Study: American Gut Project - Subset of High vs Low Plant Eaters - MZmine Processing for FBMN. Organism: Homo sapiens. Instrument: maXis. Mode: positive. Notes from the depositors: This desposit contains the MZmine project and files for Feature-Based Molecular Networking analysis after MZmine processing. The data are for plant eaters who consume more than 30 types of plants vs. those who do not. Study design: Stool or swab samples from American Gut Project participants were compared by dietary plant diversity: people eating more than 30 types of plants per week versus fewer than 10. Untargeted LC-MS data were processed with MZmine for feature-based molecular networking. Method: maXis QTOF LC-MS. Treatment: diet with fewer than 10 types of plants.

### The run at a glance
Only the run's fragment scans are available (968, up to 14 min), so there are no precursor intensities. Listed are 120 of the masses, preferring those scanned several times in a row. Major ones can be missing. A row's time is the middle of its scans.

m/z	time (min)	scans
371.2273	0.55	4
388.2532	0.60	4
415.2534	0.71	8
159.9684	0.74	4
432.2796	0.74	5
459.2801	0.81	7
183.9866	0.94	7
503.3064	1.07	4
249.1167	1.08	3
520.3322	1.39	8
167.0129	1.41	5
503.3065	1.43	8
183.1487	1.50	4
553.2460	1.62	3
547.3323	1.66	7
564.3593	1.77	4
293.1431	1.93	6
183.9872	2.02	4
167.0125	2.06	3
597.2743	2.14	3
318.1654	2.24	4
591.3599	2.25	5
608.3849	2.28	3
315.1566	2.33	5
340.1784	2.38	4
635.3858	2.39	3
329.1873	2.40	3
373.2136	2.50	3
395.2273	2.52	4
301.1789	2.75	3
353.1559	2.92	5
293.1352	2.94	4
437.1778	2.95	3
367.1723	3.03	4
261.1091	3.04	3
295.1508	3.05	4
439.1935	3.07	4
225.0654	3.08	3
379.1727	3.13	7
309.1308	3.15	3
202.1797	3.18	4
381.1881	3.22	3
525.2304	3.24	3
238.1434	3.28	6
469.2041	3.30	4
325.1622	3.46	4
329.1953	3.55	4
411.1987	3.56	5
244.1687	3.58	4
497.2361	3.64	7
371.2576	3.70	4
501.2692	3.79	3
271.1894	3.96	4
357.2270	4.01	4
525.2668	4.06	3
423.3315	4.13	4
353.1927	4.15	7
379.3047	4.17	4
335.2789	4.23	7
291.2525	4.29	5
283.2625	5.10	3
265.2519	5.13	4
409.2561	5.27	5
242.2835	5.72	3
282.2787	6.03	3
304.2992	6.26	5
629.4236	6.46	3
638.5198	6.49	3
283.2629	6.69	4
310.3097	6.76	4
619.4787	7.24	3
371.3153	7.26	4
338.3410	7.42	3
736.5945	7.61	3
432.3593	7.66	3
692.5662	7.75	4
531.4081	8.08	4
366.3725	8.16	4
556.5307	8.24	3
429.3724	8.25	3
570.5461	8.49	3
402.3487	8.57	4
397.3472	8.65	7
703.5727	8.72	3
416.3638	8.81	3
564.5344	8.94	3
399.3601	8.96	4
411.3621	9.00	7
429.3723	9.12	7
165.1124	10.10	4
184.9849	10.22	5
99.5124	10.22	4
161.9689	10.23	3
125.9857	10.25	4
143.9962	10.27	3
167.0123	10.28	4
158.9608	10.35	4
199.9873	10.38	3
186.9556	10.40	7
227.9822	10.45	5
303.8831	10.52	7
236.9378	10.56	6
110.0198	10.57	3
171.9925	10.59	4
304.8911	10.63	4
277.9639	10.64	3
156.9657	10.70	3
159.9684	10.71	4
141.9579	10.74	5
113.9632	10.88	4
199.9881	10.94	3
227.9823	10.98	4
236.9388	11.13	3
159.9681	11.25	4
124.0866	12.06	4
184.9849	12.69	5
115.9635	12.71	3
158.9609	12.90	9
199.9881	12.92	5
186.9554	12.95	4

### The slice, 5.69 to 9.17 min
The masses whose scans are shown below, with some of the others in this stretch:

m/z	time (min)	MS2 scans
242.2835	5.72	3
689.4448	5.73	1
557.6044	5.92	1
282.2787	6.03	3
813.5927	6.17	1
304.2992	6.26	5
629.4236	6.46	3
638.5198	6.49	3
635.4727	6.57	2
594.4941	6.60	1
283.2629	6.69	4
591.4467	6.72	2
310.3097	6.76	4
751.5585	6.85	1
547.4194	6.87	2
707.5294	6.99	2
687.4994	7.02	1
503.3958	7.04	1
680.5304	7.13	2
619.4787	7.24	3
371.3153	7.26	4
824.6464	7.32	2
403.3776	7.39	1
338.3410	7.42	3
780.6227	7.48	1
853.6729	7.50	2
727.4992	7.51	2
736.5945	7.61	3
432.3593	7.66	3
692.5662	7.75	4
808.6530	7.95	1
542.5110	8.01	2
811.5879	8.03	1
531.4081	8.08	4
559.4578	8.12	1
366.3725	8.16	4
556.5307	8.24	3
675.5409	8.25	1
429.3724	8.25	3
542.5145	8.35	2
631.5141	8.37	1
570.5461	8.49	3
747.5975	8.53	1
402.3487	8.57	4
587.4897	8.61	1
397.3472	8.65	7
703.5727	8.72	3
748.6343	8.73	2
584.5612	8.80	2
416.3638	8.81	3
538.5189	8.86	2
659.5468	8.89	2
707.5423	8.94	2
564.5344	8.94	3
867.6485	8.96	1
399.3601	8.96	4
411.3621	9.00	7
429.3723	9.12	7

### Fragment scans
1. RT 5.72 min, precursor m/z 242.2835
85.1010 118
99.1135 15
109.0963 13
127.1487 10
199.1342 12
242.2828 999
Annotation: Composition C16H36N+; not identified further.

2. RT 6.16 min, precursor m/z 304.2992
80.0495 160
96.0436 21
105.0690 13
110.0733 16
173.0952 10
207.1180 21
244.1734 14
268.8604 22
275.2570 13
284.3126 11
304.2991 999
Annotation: Composition C21H38N+; not identified further.

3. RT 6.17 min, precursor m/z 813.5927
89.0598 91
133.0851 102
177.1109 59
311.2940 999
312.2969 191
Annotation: [M+H]+ of C42H84O14; a weak lead is CCCCCCCCCCCCCCCCCC(=O)OCCOCCOCCOCCOCCOCCOCCOCCOCCOCCOCCOCCO or something close to it. Likely class: Fatty Acyls.

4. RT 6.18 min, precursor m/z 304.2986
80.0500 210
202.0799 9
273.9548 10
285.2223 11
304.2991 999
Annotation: Composition C21H38N+; not identified further.

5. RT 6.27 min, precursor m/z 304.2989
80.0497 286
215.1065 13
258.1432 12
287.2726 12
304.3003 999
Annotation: Composition C21H38N+; not identified further. Likely class: Pyridines and derivatives.

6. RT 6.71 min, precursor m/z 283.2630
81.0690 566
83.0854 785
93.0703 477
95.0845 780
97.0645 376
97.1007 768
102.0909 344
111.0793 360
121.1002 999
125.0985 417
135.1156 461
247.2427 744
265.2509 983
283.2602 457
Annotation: Composition C18H35O2+; not identified further. May be an in-source fragment.

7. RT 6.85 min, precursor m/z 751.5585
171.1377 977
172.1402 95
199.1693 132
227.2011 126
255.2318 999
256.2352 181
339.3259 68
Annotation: Tentative composition C40H79O12+.
Possible structures for C40H78O12 [M+H]+ (probability):
- CCCCCCCCCCCCCC(=O)OCCOCCOCCOCCOCCOCCOCCOCCOCCOC(=O)CCCCCCC (in silico) (0.23)
- none of these (0.77)

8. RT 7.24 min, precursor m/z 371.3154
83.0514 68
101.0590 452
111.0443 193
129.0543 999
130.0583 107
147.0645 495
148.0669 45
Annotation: C22H42O4, [M+H]+: Di(2-ethylhexyl) adipate or an isomer (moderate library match). C(C)CCC(CC)COC(=O)CCCCC(=O)OCC(CC)CCCC

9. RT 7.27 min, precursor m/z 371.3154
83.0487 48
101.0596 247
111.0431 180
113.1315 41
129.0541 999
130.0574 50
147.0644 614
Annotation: Di(2-ethylhexyl) adipate, C22H42O4, [M+H]+, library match (level 2). SMILES CCCCC(CC)COC(=O)CCCCC(=O)OCC(CC)CCCC

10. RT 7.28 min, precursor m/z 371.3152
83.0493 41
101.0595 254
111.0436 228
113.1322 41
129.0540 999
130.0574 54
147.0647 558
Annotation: Neutral formula C22H42O4 ([M+H]+); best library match Di(2-ethylhexyl) adipate, SMILES C(CCC)C(CC)COC(=O)CCCCC(=O)OCC(CC)CCCC.

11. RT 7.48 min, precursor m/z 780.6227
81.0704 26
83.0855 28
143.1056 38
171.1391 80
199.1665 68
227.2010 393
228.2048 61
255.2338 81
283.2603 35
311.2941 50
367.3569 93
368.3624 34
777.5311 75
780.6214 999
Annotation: By mass alone: 83.0855 C6H11+, 81.0704 C6H9+.

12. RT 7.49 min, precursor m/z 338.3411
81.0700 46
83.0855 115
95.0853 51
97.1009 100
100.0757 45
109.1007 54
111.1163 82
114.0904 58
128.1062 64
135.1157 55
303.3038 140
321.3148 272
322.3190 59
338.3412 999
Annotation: Lipid FA 22:1 amide (C22H43NO, [M+H]+), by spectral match.

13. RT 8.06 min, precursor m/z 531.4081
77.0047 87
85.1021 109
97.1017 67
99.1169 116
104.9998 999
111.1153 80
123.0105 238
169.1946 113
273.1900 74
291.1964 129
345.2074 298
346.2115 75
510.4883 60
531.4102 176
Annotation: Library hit: CCCCCCCCCCCCOC(=O)CCSCCC(=O)OCCCCCCC(O)CCCCC; C30H58O5S; [M+H]+. Chain, branch and double-bond positions are not determined.

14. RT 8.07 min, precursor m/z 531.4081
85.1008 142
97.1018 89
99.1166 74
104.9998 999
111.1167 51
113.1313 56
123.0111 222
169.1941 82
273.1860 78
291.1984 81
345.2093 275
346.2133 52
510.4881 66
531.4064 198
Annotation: [M+H]+ of C30H58O5S; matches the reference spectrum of CCCCCCCCCCCCOC(=O)CCSCCC(=O)OCCCCCCC(O)CCCCC. The spectrum does not place double bonds or branches.

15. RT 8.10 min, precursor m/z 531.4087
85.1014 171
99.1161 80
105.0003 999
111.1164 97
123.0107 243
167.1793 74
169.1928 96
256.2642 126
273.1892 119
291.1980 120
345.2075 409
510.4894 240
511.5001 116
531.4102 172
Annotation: Level 3: C30H58O5S | [M+H]+ | CCCCCCCCCCCCOC(=O)CCSCCC(=O)OCCCCCCC(O)CCCCC or isomer The spectrum does not place double bonds or branches.

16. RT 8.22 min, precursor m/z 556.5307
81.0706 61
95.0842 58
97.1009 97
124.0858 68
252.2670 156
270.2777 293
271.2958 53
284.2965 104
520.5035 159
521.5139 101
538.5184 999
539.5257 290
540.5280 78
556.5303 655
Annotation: Ion C34H70NO4+, likely [M+H]+ of C34H69NO4; structure open.

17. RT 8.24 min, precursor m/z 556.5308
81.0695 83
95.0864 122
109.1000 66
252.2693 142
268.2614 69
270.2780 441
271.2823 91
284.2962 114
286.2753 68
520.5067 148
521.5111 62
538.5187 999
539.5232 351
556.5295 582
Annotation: Ion C34H70NO4+, likely [M+H]+ of C34H69NO4; structure open.

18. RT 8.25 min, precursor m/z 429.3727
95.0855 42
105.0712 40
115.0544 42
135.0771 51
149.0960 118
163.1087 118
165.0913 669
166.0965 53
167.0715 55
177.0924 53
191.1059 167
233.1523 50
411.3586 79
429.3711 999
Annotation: Composition C29H49O2+; not identified further.

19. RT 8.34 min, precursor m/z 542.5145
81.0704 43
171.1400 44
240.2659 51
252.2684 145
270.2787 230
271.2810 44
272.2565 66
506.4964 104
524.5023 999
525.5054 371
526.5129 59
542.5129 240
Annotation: Ion C33H68NO4+, likely [M+H]+ of C33H67NO4; structure open. Likely class: Sphingolipids.

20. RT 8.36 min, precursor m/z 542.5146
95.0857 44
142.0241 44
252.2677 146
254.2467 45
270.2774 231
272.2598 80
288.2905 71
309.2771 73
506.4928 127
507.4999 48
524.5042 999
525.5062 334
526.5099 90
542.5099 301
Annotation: Ion C33H68NO4+, likely [M+H]+ of C33H67NO4; structure open. Likely class: Sphingolipids.

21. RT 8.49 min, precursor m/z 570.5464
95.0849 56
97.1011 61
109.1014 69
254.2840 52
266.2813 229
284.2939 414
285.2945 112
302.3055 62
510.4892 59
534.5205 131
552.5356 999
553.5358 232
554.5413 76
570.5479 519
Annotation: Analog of Cer 34:0;O3; mass difference +14.0157, +CH2. 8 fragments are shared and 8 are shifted. That gives C35H71NO4 ([M+H]+). Reads as one more CH2 (methylated form or homolog). The link is tentative.

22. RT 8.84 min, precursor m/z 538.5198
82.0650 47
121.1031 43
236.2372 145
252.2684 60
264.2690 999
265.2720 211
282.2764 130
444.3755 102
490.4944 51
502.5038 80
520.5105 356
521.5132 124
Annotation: Level 3: Cer 18:1;O2/16:0 | C34H67NO3 | [M+H]+.

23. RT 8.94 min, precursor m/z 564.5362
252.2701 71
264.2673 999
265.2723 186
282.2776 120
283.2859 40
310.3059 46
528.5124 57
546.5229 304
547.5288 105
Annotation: ceramide; Cer 18:1;O2/18:1; C36H69NO3; [M+H]+.

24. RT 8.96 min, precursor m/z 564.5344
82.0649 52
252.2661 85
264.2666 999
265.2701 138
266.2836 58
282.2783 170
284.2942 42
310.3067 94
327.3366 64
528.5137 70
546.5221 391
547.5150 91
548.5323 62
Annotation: The fragments point to ceramide: Cer 18:1;O2/18:1, C36H69NO3, [M+H]+.

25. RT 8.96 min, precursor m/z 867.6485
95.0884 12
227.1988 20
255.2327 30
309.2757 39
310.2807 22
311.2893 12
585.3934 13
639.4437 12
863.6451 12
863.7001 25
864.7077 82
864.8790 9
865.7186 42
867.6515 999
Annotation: Unknown.

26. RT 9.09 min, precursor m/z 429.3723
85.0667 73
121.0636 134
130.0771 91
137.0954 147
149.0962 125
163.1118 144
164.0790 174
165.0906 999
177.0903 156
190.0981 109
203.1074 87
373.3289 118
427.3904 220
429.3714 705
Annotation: Composition C29H49O2+; not identified further.

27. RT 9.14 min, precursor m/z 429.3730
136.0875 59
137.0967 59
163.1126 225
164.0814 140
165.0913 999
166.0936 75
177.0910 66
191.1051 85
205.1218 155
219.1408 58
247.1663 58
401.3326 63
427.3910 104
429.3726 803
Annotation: Composition C29H49O2+; not identified further.

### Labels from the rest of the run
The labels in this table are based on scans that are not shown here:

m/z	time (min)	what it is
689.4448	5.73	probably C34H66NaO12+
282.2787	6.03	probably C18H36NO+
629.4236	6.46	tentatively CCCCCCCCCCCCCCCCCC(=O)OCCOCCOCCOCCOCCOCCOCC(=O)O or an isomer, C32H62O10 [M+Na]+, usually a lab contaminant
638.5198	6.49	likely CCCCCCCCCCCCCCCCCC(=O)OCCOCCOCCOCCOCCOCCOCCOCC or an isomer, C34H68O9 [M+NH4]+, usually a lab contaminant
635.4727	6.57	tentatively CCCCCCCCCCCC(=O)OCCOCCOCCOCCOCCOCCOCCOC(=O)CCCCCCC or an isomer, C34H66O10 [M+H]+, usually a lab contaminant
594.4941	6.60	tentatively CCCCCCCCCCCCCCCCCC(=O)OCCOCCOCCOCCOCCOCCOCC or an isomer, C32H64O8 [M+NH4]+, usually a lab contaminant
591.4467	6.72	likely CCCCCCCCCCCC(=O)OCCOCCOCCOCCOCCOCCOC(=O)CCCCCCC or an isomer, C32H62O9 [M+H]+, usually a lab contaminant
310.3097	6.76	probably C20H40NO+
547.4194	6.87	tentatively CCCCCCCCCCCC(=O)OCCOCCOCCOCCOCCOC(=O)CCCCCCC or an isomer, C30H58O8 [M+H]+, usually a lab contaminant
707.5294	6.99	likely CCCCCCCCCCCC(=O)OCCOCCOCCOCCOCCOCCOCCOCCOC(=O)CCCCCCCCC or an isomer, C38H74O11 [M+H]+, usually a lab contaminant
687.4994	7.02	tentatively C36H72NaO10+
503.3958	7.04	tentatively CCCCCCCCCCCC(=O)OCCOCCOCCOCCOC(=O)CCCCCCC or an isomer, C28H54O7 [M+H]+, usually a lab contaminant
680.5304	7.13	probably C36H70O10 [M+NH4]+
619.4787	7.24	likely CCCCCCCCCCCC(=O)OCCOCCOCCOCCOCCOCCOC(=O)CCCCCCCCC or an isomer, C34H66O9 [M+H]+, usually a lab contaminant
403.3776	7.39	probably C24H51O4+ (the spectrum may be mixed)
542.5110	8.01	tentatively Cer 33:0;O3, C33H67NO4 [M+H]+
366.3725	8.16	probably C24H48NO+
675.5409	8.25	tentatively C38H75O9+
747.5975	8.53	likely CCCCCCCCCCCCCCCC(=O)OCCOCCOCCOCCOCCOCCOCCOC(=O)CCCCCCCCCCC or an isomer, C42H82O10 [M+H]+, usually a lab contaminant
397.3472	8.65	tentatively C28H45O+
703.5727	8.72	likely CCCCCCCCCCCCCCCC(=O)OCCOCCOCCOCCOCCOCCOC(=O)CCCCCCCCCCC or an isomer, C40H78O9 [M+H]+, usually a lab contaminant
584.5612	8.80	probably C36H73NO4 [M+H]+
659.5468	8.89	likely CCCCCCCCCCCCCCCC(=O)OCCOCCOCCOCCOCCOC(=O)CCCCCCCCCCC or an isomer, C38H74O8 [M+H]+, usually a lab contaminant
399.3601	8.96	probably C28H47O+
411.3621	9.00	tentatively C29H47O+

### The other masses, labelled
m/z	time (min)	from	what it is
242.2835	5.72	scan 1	C16H36N+
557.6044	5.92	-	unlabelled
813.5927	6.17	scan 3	tentatively CCCCCCCCCCCCCCCCCC(=O)OCCOCCOCCOCCOCCOCCOCCOCCOCCOCCOCCOCCO or an isomer, C42H84O14 [M+H]+, usually a lab contaminant
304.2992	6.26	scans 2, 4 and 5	C21H38N+
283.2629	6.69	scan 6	C18H35O2+
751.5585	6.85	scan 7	tentatively C40H79O12+
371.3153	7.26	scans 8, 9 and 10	putatively Di(2-ethylhexyl) adipate, C22H42O4 [M+H]+, usually a lab contaminant
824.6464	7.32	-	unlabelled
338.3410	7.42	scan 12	putatively FA 22:1 amide, C22H43NO [M+H]+, usually a lab contaminant
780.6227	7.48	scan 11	unlabelled
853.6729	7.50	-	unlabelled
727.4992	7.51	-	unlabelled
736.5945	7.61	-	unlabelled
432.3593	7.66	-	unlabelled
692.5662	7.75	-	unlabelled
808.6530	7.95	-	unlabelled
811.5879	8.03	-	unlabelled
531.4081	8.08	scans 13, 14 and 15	putatively CCCCCCCCCCCCOC(=O)CCSCCC(=O)OCCCCCCC(O)CCCCC or an isomer, C30H58O5S [M+H]+, usually a lab contaminant
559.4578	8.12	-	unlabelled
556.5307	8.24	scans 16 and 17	probably C34H69NO4 [M+H]+
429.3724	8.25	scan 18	C29H49O2+
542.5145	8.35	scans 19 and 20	probably C33H67NO4 [M+H]+
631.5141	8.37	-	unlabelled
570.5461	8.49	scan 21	probably C35H71NO4 [M+H]+
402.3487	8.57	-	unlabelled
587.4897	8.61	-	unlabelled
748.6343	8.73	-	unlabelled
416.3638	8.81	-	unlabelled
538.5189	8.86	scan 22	Cer 18:1;O2/16:0, C34H67NO3 [M+H]+
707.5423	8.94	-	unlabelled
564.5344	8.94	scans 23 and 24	Cer 18:1;O2/18:1, C36H69NO3 [M+H]+
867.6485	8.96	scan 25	unlabelled
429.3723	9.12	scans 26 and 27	C29H49O2+